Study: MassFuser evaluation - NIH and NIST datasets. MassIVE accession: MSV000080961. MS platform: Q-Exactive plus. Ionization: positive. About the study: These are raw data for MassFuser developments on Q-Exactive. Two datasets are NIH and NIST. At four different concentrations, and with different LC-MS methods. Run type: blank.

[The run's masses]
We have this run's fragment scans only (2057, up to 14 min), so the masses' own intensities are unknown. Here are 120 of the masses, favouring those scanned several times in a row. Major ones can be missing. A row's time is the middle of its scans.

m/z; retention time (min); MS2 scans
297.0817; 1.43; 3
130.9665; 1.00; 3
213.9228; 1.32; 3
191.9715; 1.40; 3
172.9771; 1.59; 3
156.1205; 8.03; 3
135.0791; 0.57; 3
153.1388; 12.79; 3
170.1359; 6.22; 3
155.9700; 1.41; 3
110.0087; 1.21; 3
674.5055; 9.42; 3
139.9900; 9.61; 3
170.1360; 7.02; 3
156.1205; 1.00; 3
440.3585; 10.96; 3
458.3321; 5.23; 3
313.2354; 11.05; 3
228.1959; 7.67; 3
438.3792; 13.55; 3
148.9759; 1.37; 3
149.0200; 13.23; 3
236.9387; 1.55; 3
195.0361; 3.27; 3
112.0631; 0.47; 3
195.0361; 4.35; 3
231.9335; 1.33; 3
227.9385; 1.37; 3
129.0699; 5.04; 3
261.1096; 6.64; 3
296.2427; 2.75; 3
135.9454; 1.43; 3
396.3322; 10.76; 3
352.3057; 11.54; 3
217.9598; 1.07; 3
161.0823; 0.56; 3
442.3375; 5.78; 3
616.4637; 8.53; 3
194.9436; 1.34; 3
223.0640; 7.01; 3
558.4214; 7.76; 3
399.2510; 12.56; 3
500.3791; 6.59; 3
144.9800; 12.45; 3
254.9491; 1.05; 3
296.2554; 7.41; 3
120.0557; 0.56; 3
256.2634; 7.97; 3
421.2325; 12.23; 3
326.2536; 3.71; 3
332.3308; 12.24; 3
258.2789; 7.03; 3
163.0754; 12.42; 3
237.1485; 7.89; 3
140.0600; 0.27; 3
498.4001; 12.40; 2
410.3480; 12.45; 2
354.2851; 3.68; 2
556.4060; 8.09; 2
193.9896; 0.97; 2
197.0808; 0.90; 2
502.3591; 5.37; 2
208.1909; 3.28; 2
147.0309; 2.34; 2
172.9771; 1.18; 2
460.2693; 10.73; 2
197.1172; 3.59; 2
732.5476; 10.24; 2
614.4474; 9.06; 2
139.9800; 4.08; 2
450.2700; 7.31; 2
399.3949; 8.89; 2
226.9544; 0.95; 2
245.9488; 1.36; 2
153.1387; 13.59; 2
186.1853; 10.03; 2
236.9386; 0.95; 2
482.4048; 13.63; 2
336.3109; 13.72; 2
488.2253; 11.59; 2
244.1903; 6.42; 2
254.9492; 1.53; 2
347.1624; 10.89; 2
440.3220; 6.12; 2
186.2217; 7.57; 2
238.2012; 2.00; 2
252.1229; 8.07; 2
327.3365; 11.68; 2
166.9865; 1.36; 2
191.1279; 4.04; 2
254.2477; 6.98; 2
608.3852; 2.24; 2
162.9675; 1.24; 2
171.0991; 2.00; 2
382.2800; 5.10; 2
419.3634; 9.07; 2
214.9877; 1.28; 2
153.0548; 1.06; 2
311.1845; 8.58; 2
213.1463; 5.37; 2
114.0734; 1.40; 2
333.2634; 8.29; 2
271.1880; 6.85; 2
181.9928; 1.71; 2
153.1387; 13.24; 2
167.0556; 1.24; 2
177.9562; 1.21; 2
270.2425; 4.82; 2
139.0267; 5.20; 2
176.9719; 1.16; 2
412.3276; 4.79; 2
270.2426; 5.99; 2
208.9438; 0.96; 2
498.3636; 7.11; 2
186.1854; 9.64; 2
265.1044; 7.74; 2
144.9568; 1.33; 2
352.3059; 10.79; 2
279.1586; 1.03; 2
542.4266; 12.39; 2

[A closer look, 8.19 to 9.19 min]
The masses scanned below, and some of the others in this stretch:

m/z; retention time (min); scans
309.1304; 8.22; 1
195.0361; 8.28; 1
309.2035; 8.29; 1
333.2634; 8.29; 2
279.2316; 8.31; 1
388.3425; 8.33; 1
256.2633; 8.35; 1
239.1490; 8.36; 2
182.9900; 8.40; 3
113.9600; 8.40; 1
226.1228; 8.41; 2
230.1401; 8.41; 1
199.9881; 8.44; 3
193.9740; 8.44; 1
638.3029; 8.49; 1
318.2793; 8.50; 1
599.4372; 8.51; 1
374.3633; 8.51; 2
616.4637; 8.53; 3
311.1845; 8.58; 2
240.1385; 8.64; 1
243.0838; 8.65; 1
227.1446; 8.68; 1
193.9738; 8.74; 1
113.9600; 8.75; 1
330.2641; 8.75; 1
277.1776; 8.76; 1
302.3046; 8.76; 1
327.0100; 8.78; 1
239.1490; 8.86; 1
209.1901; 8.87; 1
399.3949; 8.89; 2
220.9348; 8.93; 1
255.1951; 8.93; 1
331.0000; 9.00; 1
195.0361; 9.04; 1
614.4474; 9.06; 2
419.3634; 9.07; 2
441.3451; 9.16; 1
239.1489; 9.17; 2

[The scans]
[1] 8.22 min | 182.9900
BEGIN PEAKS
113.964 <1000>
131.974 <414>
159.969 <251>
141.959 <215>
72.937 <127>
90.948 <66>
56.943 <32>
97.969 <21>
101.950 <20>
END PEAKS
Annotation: Reads as inorganic or metal-containing ion. Confidence 0.80.

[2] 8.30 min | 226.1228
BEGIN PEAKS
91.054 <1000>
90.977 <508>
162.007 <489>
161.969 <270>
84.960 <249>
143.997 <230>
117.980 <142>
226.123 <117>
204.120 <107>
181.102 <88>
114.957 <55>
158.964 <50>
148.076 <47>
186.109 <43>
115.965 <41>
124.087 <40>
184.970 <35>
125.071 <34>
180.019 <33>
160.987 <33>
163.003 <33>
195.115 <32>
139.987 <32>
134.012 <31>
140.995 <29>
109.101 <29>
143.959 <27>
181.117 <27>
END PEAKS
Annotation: Tentative composition C15H16NO+. Much of the strong signal is not assigned to this ion.

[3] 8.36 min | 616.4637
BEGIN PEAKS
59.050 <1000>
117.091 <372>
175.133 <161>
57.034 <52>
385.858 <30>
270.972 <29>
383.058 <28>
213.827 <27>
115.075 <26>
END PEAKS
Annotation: [M+NH4]+ of C30H62O11, probably PPG (10), CC(O)COC(C)COC(C)COC(C)COC(C)COC(C)COC(C)COC(C)COC(C)COC(C)CO. Confidence 0.81.
Candidates for C30H62O11 [M+NH4]+, with the chance of each:
  81% PPG (10), CC(O)COC(C)COC(C)COC(C)COC(C)COC(C)COC(C)COC(C)COC(C)COC(C)CO
  6% CC(O)COC(C)COC(C)COC(C)COC(C)COCC(C)OCC(C)OCC(C)OCC(C)OCC(C)O
  13% not listed
Annotated peaks:
  175.133 C9H19O3+
  117.091 C6H13O2+
  59.050 C3H7O+
  57.034 C3H5O+

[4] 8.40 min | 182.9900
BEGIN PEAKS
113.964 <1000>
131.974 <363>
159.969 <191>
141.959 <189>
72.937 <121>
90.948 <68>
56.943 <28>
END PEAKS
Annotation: Reads as inorganic or metal-containing ion. Confidence 0.80.

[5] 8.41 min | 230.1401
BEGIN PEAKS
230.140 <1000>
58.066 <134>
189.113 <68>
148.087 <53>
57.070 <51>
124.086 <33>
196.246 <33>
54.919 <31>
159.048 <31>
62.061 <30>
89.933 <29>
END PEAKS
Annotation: Tentative composition C12H16N5+. This spectrum alone may not be enough to confirm it. Confidence 0.84.
Annotated peaks:
  230.140 C12H16N5+ precursor
  189.113 C10H13N4+ loss of C2H3N
  148.087 C8H10N3+ loss of C4H6N2
  58.066 C3H8N+ loss of C9H8N4
  57.070 C4H9+ loss of C8H7N5

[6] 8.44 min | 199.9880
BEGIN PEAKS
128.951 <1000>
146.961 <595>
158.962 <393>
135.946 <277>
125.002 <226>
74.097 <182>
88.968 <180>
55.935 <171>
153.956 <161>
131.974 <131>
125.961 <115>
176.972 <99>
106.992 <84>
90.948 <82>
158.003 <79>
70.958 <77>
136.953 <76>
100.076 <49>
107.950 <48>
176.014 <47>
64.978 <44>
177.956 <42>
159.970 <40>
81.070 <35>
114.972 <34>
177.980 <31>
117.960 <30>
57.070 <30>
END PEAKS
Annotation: Reads as inorganic or metal-containing ion. Confidence 0.80.

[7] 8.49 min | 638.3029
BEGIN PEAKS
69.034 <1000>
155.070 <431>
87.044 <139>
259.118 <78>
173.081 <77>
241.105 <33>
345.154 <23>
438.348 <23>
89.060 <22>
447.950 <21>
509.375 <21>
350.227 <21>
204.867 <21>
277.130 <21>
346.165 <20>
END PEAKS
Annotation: [M+NH4]+ of C28H44O15, probably CC(O)CC(=O)OC(C)CC(=O)OC(C)CC(=O)OC(C)CC(=O)OC(C)CC(=O)OC(C)CC(=O)OC(C)CC(=O)O. Confidence 0.77. Likely class: Carboxylic acids and derivatives.
Candidates for C28H44O15 [M+NH4]+, with the chance of each:
  77% CC(O)CC(=O)OC(C)CC(=O)OC(C)CC(=O)OC(C)CC(=O)OC(C)CC(=O)OC(C)CC(=O)OC(C)CC(=O)O
  23% not listed
Annotated peaks:
  259.118 C12H19O6+
  173.081 C8H13O4+
  155.070 C8H11O3+
  87.044 C4H7O2+
  69.034 C4H5O+

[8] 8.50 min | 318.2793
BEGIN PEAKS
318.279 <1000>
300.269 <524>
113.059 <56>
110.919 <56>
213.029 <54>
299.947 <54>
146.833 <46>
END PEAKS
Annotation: Composition C21H36NO+; not identified further. Confidence 0.92.
Annotated peaks:
  318.279 C21H36NO+ precursor
  300.269 C21H34N+ loss of H2O

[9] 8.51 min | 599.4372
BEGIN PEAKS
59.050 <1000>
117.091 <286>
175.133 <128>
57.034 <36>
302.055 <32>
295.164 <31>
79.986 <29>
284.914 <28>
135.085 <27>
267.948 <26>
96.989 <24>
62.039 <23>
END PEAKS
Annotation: Comes out with scan 3, and the two masses fit one molecule, C30H62O11, as [M+NH4]+ there and [M+H]+ here. Likely PPG (10), CC(O)COC(C)COC(C)COC(C)COC(C)COC(C)COC(C)COC(C)COC(C)COC(C)CO or a close isomer (C30H62O11, [M+H]+). Confidence 0.82.
Candidates for C30H62O11 [M+H]+, with the chance of each:
  44% PPG (10), CC(O)COC(C)COC(C)COC(C)COC(C)COC(C)COC(C)COC(C)COC(C)COC(C)CO
  11% CC(O)COC(C)COC(C)COC(C)COC(C)COCC(C)OCC(C)OCC(C)OCC(C)OCC(C)O
  45% not listed
Annotated peaks:
  175.133 C9H19O3+
  117.091 C6H13O2+
  59.050 C3H7O+

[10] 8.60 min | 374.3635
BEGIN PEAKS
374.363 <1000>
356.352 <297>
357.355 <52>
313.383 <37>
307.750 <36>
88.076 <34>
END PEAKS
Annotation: Composition C22H48NO3+; not identified further. Confidence 0.93.
Annotated peaks:
  374.363 C22H48NO3+ precursor
  356.352 C22H46NO2+ loss of H2O
  88.076 C4H10NO+

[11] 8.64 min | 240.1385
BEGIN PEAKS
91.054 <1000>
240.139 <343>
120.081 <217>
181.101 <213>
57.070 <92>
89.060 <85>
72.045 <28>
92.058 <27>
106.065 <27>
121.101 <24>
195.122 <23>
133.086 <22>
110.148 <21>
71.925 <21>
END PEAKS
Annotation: [M+H]+ of C16H17NO; best candidate, uncertain: N,N-dibenzylacetamide, CC(=O)N(Cc1ccccc1)Cc1ccccc1. Confidence 0.58.
Candidates for C16H17NO [M+H]+, with the chance of each:
  58% N,N-dibenzylacetamide, CC(=O)N(Cc1ccccc1)Cc1ccccc1
  42% not listed
Annotated peaks:
  240.139 C16H18NO+ precursor
  181.101 C14H13+ loss of C2H5NO
  120.081 C8H10N+ loss of C8H8O
  91.054 C7H7+ loss of C9H11NO
  57.070 C4H9+ loss of C12H9NO

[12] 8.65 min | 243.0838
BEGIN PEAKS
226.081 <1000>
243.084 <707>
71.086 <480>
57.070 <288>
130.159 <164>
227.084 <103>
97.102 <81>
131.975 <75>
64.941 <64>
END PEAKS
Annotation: Not annotated.

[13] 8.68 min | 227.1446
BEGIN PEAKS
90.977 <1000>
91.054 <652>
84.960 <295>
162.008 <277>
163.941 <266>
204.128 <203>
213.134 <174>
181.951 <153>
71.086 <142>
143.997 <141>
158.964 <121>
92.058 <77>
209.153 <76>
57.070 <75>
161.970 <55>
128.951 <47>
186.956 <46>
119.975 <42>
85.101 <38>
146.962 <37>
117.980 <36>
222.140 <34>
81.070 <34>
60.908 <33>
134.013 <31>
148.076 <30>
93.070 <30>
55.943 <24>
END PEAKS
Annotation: No annotation.

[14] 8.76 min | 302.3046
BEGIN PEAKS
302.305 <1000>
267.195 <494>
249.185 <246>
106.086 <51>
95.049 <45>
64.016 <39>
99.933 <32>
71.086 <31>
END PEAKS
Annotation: Tentative composition C18H40NO2+.

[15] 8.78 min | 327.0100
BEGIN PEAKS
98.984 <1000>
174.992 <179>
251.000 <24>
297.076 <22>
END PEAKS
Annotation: Tentative composition C9H19Cl3O4P+. Confidence 0.80.
Candidates for C9H18Cl3O4P [M+H]+, with the chance of each:
  38% Tris(2-chloropropyl) phosphate, CC(Cl)COP(=O)(OCC(C)Cl)OCC(C)Cl
  17% Tris(1-chloro-2-propyl)phosphate, CC(CCl)OP(=O)(OC(C)CCl)OC(C)CCl
  6% bis(1-chloropropan-2-yl) 2-chloropropyl phosphate, CC(Cl)COP(=O)(OC(C)CCl)OC(C)CCl
  4% 1-chloropropan-2-yl bis(2-chloropropyl) phosphate, CC(Cl)COP(=O)(OCC(C)Cl)OC(C)CCl
  4% Tris(3-chloropropyl) phosphate, O=P(OCCCCl)(OCCCCl)OCCCCl
  31% not listed

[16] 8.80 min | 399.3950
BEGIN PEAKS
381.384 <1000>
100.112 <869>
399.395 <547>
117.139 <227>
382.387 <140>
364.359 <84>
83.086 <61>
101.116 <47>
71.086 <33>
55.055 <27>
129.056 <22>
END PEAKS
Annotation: Likely formula C24H50N2O2 ([M+H]+, ion C24H51N2O2+). Confidence 1.00.
Annotated peaks:
  399.395 C24H51N2O2+ precursor
  381.384 C24H49N2O+ loss of H2O
  364.359 C24H46NO+ loss of H2O + NH3
  117.139 C6H17N2+
  100.112 C6H14N+
  83.086 C6H11+

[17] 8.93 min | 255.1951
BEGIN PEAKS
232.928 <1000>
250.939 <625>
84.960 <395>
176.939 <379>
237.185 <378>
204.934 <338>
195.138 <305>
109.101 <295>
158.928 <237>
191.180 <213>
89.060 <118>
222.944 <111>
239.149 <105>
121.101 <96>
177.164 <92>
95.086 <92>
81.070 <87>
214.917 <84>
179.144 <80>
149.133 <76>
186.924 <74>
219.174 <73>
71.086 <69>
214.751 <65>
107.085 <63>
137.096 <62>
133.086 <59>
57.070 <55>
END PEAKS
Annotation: Neutral losses: H2O to 237.185, CH2O2 + H2O to 191.180.

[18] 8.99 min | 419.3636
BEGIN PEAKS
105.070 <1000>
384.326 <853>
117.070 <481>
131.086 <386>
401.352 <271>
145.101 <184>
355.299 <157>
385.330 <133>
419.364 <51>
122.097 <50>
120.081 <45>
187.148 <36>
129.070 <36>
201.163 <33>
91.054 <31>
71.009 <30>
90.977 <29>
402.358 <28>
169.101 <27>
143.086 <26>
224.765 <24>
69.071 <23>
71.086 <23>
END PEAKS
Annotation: Likely formula C26H46N2O2 ([M+H]+, ion C26H47N2O2+). Confidence 0.84.
Annotated peaks:
  419.364 C26H47N2O2+ precursor
  401.352 C26H45N2O+ loss of H2O
  384.326 C26H42NO+ loss of H2O + NH3
  355.299 C25H39O+
  145.101 C11H13+
  131.086 C10H11+
  122.097 C8H12N+
  120.081 C8H10N+
  117.070 C9H9+
  105.070 C8H9+

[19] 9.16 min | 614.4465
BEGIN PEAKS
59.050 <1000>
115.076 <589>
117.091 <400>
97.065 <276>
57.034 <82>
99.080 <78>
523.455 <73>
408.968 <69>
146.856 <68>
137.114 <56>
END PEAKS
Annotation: Likely formula C30H60O11 ([M+NH4]+, ion C30H64NO11+). Confidence 0.94.
Candidates for C30H60O11 [M+NH4]+, with the chance of each:
  16% CC(O)COC(C)COC(C)COC(C)COC(C)COC(C)COC(C)COC(C)COC(C)COCC1CO1 (in silico)
  6% CC(CO)OCC(C)OCC(C)OCC(C)OCC(C)OCC(C)OCC(C)OCC(C)OCC(C)OCC1CO1 (in silico)
  78% not listed
Annotated peaks:
  117.091 C6H13O2+
  115.076 C6H11O2+
  99.080 C6H11O+
  97.065 C6H9O+
  59.050 C3H7O+
  57.034 C3H5O+

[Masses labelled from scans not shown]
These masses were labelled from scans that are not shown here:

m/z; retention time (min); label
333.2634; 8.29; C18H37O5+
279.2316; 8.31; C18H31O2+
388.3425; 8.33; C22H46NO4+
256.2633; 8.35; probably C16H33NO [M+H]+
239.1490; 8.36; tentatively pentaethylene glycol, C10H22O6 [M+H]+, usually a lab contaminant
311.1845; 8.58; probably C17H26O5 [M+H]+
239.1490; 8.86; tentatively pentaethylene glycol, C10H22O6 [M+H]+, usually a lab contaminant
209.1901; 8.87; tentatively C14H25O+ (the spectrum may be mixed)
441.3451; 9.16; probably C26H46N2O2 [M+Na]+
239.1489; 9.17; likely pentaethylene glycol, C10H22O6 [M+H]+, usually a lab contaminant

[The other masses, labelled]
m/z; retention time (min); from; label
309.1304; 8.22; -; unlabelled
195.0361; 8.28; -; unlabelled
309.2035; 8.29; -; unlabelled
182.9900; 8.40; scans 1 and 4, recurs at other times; probably an inorganic or metal-containing ion (perhaps background, or a peak's tail)
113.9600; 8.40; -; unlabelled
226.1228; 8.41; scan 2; tentatively C15H16NO+ (the spectrum may be mixed)
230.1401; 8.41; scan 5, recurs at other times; tentatively C12H16N5+ (perhaps background, or a peak's tail)
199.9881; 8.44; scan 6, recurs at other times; probably an inorganic or metal-containing ion (perhaps background, or a peak's tail)
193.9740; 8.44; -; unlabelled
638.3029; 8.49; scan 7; likely CC(O)CC(=O)OC(C)CC(=O)OC(C)CC(=O)OC(C)CC(=O)OC(C)CC(=O)OC(C)CC(=O)OC(C)CC(=O)O, C28H44O15 [M+NH4]+, usually a lab contaminant
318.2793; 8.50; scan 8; C21H36NO+
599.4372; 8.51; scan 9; likely PPG (10) or an isomer, C30H62O11 [M+H]+, usually a lab contaminant
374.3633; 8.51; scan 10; C22H48NO3+
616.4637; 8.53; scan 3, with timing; probably [M+NH4]+ of the molecule that gives 599.4372 (likely PPG (10) or an isomer), usually a lab contaminant
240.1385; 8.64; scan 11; tentatively N,N-dibenzylacetamide, C16H17NO [M+H]+
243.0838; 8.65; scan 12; unlabelled
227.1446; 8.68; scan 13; unlabelled
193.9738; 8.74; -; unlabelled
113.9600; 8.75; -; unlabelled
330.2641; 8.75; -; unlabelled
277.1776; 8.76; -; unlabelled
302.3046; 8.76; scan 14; tentatively C18H40NO2+
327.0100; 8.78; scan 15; tentatively C9H19Cl3O4P+
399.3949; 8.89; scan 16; probably C24H50N2O2 [M+H]+
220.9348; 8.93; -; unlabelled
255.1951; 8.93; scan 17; unlabelled
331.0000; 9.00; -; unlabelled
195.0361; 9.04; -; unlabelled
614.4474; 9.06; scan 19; probably C30H60O11 [M+NH4]+
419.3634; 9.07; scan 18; probably C26H46N2O2 [M+H]+

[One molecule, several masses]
- At 8.51 min, 2 masses probably come from one molecule, likely PPG (10) or an isomer (C30H62O11), usually a lab contaminant: 599.4372 [M+H]+ and 616.4637 [M+NH4]+.